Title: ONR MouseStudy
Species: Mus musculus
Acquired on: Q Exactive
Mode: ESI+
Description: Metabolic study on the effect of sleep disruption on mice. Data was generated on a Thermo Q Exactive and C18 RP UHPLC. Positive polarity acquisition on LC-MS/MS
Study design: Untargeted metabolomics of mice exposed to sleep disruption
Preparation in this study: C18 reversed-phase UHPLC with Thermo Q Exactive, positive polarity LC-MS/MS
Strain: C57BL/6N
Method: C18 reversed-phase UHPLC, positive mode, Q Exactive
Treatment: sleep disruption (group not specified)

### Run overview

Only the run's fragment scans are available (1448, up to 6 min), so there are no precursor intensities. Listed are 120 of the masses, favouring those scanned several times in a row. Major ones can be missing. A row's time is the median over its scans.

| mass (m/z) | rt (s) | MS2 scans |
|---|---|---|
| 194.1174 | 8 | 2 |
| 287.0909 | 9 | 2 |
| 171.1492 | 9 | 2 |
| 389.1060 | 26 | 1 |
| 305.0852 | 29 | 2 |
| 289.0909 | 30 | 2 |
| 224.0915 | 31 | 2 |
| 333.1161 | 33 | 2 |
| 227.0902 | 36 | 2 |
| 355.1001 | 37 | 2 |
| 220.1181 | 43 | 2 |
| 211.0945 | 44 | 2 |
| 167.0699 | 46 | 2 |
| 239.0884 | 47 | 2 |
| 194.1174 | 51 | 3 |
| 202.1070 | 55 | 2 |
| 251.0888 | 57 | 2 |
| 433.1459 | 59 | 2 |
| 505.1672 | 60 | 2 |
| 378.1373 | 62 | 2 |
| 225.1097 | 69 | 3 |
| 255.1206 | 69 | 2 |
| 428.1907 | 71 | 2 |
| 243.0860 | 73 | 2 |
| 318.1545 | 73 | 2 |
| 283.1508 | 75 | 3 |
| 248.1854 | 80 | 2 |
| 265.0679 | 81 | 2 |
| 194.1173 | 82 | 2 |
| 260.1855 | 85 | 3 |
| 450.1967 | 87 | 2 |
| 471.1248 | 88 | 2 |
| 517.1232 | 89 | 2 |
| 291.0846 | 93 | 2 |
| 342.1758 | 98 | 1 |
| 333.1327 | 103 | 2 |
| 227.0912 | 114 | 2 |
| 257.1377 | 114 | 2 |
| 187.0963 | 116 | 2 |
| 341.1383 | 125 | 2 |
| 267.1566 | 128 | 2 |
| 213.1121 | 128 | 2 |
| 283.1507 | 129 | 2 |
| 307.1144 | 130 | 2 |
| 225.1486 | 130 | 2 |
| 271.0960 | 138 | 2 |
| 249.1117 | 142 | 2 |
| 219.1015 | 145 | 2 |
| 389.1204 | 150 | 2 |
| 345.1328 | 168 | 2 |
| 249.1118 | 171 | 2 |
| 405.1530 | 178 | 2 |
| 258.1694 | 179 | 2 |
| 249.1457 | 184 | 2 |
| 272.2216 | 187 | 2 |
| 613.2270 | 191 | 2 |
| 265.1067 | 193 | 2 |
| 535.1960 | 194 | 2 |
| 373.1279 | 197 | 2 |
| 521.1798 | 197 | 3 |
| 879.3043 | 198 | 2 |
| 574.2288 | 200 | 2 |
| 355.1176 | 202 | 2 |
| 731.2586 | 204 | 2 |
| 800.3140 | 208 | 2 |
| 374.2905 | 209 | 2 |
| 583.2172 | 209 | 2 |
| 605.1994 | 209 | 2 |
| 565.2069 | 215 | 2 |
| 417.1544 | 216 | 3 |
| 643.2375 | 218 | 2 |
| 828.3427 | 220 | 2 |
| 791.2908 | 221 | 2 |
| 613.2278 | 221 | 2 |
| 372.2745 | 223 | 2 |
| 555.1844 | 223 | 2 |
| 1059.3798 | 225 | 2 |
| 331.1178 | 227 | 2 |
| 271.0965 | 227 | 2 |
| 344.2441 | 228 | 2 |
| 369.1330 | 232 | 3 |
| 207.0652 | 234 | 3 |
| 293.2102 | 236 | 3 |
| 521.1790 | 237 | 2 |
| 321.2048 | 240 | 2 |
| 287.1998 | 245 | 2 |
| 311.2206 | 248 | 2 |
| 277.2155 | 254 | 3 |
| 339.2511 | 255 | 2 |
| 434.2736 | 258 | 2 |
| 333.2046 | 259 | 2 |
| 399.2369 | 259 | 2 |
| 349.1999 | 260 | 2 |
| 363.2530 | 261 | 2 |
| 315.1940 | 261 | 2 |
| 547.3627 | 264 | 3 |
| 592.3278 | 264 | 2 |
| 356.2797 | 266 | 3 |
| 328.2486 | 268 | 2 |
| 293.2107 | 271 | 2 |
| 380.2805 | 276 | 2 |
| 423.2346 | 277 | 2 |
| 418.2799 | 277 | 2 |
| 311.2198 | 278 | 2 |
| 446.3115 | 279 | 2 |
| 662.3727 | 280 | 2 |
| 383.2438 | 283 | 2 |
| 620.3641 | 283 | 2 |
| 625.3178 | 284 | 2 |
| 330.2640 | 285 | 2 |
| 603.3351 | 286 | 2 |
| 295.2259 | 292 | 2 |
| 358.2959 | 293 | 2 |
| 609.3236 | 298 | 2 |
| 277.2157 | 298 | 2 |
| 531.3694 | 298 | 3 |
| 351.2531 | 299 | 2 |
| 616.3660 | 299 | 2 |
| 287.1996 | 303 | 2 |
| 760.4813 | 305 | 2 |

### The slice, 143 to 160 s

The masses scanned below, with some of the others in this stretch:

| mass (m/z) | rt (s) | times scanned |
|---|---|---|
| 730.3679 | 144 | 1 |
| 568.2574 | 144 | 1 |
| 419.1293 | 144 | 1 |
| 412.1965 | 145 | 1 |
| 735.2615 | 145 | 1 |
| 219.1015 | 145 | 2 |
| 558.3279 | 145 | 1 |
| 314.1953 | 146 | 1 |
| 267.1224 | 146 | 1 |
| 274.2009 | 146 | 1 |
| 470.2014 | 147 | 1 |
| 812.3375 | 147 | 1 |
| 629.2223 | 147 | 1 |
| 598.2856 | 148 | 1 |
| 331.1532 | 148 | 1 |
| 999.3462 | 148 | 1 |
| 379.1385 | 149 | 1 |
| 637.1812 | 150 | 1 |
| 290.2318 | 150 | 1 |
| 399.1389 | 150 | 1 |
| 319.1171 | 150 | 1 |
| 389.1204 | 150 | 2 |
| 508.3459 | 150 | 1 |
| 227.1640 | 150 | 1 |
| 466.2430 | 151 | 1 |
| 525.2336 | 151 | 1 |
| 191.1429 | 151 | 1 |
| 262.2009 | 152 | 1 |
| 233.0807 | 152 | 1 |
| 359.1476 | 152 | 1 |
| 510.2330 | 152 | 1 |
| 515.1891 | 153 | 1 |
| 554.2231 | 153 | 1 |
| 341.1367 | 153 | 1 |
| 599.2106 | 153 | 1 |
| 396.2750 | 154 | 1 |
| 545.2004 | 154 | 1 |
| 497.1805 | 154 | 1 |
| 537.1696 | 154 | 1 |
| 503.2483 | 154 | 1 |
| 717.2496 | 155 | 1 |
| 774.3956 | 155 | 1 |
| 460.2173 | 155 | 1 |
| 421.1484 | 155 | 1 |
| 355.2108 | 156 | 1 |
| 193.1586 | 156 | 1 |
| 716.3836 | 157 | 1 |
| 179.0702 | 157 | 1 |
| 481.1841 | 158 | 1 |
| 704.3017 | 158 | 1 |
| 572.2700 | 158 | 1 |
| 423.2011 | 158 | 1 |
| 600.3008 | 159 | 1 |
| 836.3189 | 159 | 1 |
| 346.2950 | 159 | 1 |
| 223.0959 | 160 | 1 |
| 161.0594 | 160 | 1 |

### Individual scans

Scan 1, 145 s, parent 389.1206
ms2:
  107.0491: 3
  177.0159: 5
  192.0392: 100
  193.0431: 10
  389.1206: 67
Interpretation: Ion C18H22NaO8+, likely [M+Na]+ of C18H22O8; structure open. Confidence 0.99.
Chance of each structure for C18H22O8 [M+Na]+:
  COc1cc(C(O)C(CO)Oc2c(OC)cc(O)cc2OC)ccc1O (0.15)
  COc1cc(C(O)COc2c(OC)cc(O)cc2OC)cc(OC)c1O (in silico) (0.03)
  not listed (0.82)

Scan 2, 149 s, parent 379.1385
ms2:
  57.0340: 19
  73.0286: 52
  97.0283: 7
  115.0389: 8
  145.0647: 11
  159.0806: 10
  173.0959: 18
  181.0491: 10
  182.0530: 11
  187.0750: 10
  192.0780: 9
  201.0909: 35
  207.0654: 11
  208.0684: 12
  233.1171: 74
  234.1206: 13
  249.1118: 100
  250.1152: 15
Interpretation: Ion C19H23O8+, likely [M+H]+ of C19H22O8; structure open. Confidence 0.72.

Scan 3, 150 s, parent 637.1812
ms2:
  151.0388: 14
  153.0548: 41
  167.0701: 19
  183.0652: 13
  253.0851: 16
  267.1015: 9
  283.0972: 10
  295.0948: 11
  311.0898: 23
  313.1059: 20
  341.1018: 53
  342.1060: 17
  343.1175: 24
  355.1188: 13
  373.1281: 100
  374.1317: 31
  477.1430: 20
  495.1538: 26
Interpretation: Small ions: 153.0548 C8H9O3+. Candidate ion formulas, none certain: C35H29N2O10+ 0.18. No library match.

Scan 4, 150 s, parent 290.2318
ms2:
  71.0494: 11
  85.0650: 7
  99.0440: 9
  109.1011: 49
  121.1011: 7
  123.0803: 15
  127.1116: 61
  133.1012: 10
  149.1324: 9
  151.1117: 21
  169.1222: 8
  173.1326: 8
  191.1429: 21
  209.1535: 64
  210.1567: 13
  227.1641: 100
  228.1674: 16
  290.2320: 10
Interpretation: Ion C15H32NO4+, likely [M+NH4]+ of C15H28O4; structure open. Confidence 0.85.

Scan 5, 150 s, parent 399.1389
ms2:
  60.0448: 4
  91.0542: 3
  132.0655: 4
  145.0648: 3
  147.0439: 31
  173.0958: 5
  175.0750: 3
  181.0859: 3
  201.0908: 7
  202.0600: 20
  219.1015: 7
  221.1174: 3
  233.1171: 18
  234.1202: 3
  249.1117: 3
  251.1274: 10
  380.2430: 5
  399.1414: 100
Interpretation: Ion C20H24NaO7+, likely [M+Na]+ of C20H24O7; structure open. A better scan would help confirm this. Confidence 0.71.
Chance of each structure for C20H24O7 [M+Na]+:
  COc1cc(C(O)C(CO)Oc2ccc(C=CCO)cc2OC)ccc1O (0.25)
  not listed (0.75)

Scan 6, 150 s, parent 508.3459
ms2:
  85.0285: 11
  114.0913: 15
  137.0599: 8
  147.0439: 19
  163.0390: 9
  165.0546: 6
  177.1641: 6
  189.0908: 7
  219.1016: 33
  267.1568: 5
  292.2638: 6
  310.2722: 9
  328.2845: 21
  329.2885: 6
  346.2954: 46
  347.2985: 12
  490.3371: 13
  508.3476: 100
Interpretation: Neutral losses: H2O to 490.3371. Small ions: 85.0285 C4H5O2+. Candidate ion formulas, none certain: C29H50NO4S+ 0.84. The first would be C29H49NO4S as [M+H]+. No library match.

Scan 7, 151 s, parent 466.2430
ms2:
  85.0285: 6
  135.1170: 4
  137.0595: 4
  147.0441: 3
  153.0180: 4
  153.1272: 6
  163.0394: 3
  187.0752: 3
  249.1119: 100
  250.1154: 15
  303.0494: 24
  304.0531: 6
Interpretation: Best ion formula, uncertain: C24H36NO8+. Confidence 0.59.

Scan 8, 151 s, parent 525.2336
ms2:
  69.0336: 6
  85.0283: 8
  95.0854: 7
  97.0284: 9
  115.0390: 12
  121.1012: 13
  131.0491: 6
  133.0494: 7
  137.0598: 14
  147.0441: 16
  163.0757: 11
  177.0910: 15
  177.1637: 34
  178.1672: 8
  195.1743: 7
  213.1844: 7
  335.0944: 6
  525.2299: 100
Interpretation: Small ions: 121.1012 C9H13+, 115.0390 C5H7O3+, 95.0854 C7H11+, 85.0283 C4H5O2+. Candidate ion formulas, none certain: C26H37O11+ 0.64. The first would be C26H36O11 as [M+H]+. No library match.

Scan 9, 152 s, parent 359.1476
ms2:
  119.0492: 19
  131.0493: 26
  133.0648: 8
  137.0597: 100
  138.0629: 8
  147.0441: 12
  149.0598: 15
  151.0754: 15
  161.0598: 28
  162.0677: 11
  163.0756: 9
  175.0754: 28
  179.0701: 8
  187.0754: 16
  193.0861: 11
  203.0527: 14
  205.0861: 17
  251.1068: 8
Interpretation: [M+H-H2O]+ of C20H24O7; best candidate, uncertain: COc1cc(C(O)C(CO)Oc2ccc(C=CCO)cc2OC)ccc1O. Confidence 0.58.
Chance of each structure for C20H24O7 [M+H-H2O]+:
  COc1cc(C(O)C(CO)Oc2ccc(C=CCO)cc2OC)ccc1O (0.58)
  not listed (0.42)

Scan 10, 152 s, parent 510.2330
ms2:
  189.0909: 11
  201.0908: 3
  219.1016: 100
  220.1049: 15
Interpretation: Tentatively Schizandriside, COc1cc(C2c3cc(O)c(OC)cc3CC(CO)C2COC2OCC(O)C(O)C2O)ccc1O or a related isomer (C25H32O10, [M+NH4]+). Confidence 0.52.
Chance of each structure for C25H32O10 [M+NH4]+:
  Schizandriside, COc1cc(C2c3cc(O)c(OC)cc3CC(CO)C2COC2OCC(O)C(O)C2O)ccc1O (0.28)
  Isolariciresinol 9'-O-arabinofuranoside, COc1cc(C2c3cc(O)c(OC)cc3CC(CO)C2COC2OC(CO)C(O)C2O)ccc1O (0.16)
  not listed (0.56)

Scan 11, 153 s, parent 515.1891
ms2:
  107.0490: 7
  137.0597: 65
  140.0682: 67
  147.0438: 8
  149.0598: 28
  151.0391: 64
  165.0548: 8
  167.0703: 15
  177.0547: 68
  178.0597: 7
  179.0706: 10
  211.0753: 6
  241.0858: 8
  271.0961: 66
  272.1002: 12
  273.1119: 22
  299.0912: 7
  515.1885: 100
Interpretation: Elutes with scan 10, and the two masses fit one molecule, C25H32O10, as [M+NH4]+ there and [M+Na]+ here. Tentatively Schizandriside, COc1cc(C2c3cc(O)c(OC)cc3CC(CO)C2COC2OCC(O)C(O)C2O)ccc1O or a related isomer (C25H32O10, [M+Na]+). This ion alone may not settle the call. Confidence 0.52.

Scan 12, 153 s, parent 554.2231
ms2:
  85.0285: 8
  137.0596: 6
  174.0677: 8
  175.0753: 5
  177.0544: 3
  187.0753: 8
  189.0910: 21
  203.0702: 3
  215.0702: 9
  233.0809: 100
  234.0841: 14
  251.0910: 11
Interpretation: Level 3: related to the [M+NH4]+ ion of Isolariciresinol 9'-O-glucoside, COc1cc(C2c3cc(O)c(OC)cc3CC(CO)C2COC2OC(CO)C(O)C(O)C2O)ccc1O, with +O -H2 (+13.9793 Da). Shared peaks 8, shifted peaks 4. That gives C26H32O12 ([M+NH4]+). The formula is firmer than the structure.

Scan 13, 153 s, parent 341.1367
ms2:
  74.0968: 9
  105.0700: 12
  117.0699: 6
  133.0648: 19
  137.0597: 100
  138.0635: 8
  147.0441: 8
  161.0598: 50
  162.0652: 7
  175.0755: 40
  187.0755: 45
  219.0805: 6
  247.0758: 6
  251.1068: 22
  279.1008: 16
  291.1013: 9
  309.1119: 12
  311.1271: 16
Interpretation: Appears at about the same time as scan 9, and the two masses fit one molecule, C20H24O7, as [M+H-H2O]+ there and [M+H-2H2O]+ here. So this ion is probably C20H21O5+.

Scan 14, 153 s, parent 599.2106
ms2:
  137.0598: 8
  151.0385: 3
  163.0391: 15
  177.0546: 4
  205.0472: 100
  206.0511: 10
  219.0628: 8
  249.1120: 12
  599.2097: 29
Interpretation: Ion C29H36NaO12+, likely [M+Na]+ of C29H36O12; structure open. Confidence 0.96.

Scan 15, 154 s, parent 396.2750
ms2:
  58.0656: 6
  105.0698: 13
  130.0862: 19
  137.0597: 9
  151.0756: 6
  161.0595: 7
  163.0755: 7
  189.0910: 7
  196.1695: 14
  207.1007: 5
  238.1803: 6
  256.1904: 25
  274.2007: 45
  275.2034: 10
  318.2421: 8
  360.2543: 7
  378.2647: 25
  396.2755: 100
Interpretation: Ion C22H38NO5+, likely [M+H]+ of C22H37NO5; structure open. Confidence 0.80.

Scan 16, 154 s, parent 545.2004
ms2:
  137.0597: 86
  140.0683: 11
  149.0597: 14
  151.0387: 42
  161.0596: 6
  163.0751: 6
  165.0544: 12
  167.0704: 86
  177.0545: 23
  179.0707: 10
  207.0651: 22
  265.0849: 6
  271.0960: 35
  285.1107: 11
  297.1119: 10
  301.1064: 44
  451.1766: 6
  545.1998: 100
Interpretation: Ion C28H33O11+, likely [M+H]+ of C28H32O11; structure open. Confidence 0.96.

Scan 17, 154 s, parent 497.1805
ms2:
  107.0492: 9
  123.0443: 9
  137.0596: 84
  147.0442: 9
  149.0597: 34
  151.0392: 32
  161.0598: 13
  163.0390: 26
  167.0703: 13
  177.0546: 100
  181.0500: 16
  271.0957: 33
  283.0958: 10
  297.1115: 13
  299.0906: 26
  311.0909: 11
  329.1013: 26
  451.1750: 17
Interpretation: Neutral losses: CH2O2 to 451.1750. Ion C27H29O9+, likely [M+H]+ of C27H28O9; structure open. Confidence 0.73.

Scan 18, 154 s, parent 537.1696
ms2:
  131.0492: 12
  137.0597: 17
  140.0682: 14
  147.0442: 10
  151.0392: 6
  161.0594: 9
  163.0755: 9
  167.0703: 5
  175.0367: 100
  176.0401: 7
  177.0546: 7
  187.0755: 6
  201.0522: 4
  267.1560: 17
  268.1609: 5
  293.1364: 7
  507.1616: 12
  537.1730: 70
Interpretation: Appears at about the same time as scan 10, and the two masses fit one molecule, C25H32O10, as [M+NH4]+ there and [M+2Na-H]+ here. Without that clue: Neutral losses: CH2O to 507.1616. Ion C27H30NaO10+, likely [M+Na]+ of C27H30O10; structure open. Confidence 0.85.
Chance of each structure for C27H30O10 [M+Na]+:
  COc1cc(C(CO)C(=O)c2ccc(OC(CO)C(O)c3ccc(O)c(OC)c3)c(OC)c2)ccc1O (0.42)
  not listed (0.58)

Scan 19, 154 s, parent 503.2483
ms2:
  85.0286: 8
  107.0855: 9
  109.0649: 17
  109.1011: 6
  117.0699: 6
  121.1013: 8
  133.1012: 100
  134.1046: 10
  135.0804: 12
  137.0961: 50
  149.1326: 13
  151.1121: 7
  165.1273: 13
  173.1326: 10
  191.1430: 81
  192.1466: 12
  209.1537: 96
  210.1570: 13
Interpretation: The ion is C24H39O11+. Confidence 1.00.

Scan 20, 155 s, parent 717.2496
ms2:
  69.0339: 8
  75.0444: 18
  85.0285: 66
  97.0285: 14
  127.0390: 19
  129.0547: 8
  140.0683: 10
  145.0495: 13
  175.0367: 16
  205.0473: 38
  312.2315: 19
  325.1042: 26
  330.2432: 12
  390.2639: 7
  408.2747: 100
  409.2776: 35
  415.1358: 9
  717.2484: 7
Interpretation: Small ions: 85.0285 C4H5O2+, 75.0444 C3H7O2+, 69.0339 C4H5O+. Formula: undetermined. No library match.

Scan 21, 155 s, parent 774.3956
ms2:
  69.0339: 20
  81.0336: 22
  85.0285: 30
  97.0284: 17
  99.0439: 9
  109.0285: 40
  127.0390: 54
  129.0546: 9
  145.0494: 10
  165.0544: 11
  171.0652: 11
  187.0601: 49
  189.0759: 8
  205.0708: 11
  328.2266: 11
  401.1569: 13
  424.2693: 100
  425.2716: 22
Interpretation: Small ions: 85.0285 C4H5O2+, 69.0339 C4H5O+. Formula: undetermined. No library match.

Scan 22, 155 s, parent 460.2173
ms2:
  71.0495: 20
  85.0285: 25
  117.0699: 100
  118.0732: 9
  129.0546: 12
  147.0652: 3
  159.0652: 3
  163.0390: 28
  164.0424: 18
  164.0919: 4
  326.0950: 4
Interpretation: Tentatively CC1OC(OCC2OC(OCC=Cc3ccccc3)C(O)C(O)C2O)C(O)C(O)C1O or a related isomer (C21H30O10, [M+NH4]+). Confidence 0.51.
Chance of each structure for C21H30O10 [M+NH4]+:
  CC1OC(OCC2OC(OCC=Cc3ccccc3)C(O)C(O)C2O)C(O)C(O)C1O (0.33)
  not listed (0.67)

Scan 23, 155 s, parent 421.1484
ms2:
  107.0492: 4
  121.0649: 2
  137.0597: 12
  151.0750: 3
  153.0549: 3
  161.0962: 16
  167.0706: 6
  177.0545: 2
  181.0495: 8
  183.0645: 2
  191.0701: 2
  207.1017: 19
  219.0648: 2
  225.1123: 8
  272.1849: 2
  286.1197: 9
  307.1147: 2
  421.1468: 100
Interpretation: Best ion formula, uncertain: C21H25O9+. Confidence 0.82.

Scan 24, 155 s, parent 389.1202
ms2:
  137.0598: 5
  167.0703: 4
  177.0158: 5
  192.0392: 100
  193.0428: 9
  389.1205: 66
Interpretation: Ion C18H22NaO8+, likely [M+Na]+ of C18H22O8; structure open. Confidence 0.97.
Chance of each structure for C18H22O8 [M+Na]+:
  COc1cc(C(O)C(CO)Oc2c(OC)cc(O)cc2OC)ccc1O (0.14)
  COc1cc(C(O)COc2c(OC)cc(O)cc2OC)cc(OC)c1O (in silico) (0.03)
  not listed (0.83)

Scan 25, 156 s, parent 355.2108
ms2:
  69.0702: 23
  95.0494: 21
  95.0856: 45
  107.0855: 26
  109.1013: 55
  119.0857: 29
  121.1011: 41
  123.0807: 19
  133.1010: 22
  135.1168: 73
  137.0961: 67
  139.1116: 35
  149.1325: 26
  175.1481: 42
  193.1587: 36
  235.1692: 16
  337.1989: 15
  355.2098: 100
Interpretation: Level 3: related to the [M+H]+ ion of a known compound, CC1=C(CCC(C)OC2OC(CO)C(O)C(O)C2O)C(C)(C)CC(=O)C1, with -H2O (-18.0106 Da). (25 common, 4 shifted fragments) That gives C19H31O6+. The scaffold is a hypothesis.

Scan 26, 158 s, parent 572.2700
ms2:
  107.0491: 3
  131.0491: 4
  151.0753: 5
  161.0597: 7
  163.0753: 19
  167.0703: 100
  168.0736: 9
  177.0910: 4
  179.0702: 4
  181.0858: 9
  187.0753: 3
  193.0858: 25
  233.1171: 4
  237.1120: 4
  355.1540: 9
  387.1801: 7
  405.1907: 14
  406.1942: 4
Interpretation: Tentatively Ssioriside, COc1cc(CC(CO)C(COC2OCC(O)C(O)C2O)Cc2cc(OC)c(O)c(OC)c2)cc(OC)c1O or a related isomer (C27H38O12, [M+NH4]+). Confidence 0.69.

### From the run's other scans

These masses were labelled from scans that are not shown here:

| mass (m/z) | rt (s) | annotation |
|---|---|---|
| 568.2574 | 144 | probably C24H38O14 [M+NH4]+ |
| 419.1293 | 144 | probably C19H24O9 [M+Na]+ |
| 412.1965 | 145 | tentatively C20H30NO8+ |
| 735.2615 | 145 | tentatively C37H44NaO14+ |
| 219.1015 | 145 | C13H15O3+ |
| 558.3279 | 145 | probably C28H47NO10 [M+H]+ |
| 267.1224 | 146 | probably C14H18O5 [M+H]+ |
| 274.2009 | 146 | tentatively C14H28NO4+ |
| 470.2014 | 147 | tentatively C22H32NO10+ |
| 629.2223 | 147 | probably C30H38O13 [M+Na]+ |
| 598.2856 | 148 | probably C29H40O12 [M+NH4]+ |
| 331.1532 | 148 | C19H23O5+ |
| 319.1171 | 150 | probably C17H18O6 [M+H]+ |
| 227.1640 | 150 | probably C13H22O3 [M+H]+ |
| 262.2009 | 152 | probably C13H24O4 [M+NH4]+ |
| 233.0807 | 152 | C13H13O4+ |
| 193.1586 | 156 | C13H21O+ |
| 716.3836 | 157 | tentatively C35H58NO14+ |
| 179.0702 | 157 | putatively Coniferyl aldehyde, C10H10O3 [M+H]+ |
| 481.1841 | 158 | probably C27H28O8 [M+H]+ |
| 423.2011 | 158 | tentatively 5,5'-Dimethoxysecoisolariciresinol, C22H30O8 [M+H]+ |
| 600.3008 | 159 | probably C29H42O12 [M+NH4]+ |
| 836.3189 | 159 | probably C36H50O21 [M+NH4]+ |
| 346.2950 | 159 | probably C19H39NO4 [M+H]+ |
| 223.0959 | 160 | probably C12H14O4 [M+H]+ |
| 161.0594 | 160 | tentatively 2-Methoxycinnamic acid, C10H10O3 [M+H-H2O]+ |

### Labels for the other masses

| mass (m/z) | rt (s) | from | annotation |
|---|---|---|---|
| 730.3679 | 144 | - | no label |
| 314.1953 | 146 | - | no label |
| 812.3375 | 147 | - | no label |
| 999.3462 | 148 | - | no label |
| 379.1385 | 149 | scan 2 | probably C19H22O8 [M+H]+ |
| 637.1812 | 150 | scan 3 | no label |
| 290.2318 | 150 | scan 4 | probably C15H28O4 [M+NH4]+ |
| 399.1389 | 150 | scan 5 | probably C20H24O7 [M+Na]+ |
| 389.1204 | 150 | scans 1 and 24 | probably C18H22O8 [M+Na]+ |
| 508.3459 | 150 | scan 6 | no label |
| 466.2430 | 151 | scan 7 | tentatively C24H36NO8+ |
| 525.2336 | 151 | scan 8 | no label |
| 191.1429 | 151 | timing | probably [M+H-2H2O]+ of the molecule that gives 227.1640 (C13H22O3) |
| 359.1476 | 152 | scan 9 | tentatively COc1cc(C(O)C(CO)Oc2ccc(C=CCO)cc2OC)ccc1O, C20H24O7 [M+H-H2O]+ |
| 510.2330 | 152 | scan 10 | tentatively Schizandriside or an isomer, C25H32O10 [M+NH4]+ |
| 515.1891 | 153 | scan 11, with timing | probably [M+Na]+ of the molecule that gives 510.2330 (tentatively Schizandriside or an isomer) |
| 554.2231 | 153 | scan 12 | probably C26H32O12 [M+NH4]+ |
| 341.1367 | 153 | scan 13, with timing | probably [M+H-2H2O]+ of the molecule that gives 359.1476 (tentatively COc1cc(C(O)C(CO)Oc2ccc(C=CCO)cc2OC)ccc1O) |
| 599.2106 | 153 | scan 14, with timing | probably C29H36O12 [M+Na]+, though it may just be [M+2Na-H]+ of the molecule that gives 572.2700 (tentatively Ssioriside or an isomer) |
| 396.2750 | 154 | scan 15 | probably C22H37NO5 [M+H]+ |
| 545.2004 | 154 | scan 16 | probably C28H32O11 [M+H]+ |
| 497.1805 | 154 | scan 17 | probably C27H28O9 [M+H]+ |
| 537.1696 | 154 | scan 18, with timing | probably C27H30O10 [M+Na]+, though it may just be [M+2Na-H]+ of the molecule that gives 510.2330 (tentatively Schizandriside or an isomer) |
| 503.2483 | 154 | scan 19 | C24H39O11+ |
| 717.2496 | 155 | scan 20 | no label |
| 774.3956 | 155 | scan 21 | no label |
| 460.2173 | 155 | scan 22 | tentatively CC1OC(OCC2OC(OCC=Cc3ccccc3)C(O)C(O)C2O)C(O)C(O)C1O or an isomer, C21H30O10 [M+NH4]+ |
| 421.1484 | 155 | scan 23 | tentatively C21H25O9+ |
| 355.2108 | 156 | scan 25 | C19H31O6+ |
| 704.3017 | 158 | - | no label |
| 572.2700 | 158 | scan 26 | tentatively Ssioriside or an isomer, C27H38O12 [M+NH4]+ |

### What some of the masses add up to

- At 150 s, 2 masses probably come from one molecule, C13H22O3: 227.1640 [M+H]+ and 191.1429 [M+H-2H2O]+.
- At 152 s, 2 masses probably come from one molecule, tentatively COc1cc(C(O)C(CO)Oc2ccc(C=CCO)cc2OC)ccc1O (C20H24O7): 359.1476 [M+H-H2O]+ and 341.1367 [M+H-2H2O]+.
- At 152 s, 2 masses probably come from one molecule, tentatively Schizandriside or an isomer (C25H32O10): 510.2330 [M+NH4]+ and 515.1891 [M+Na]+.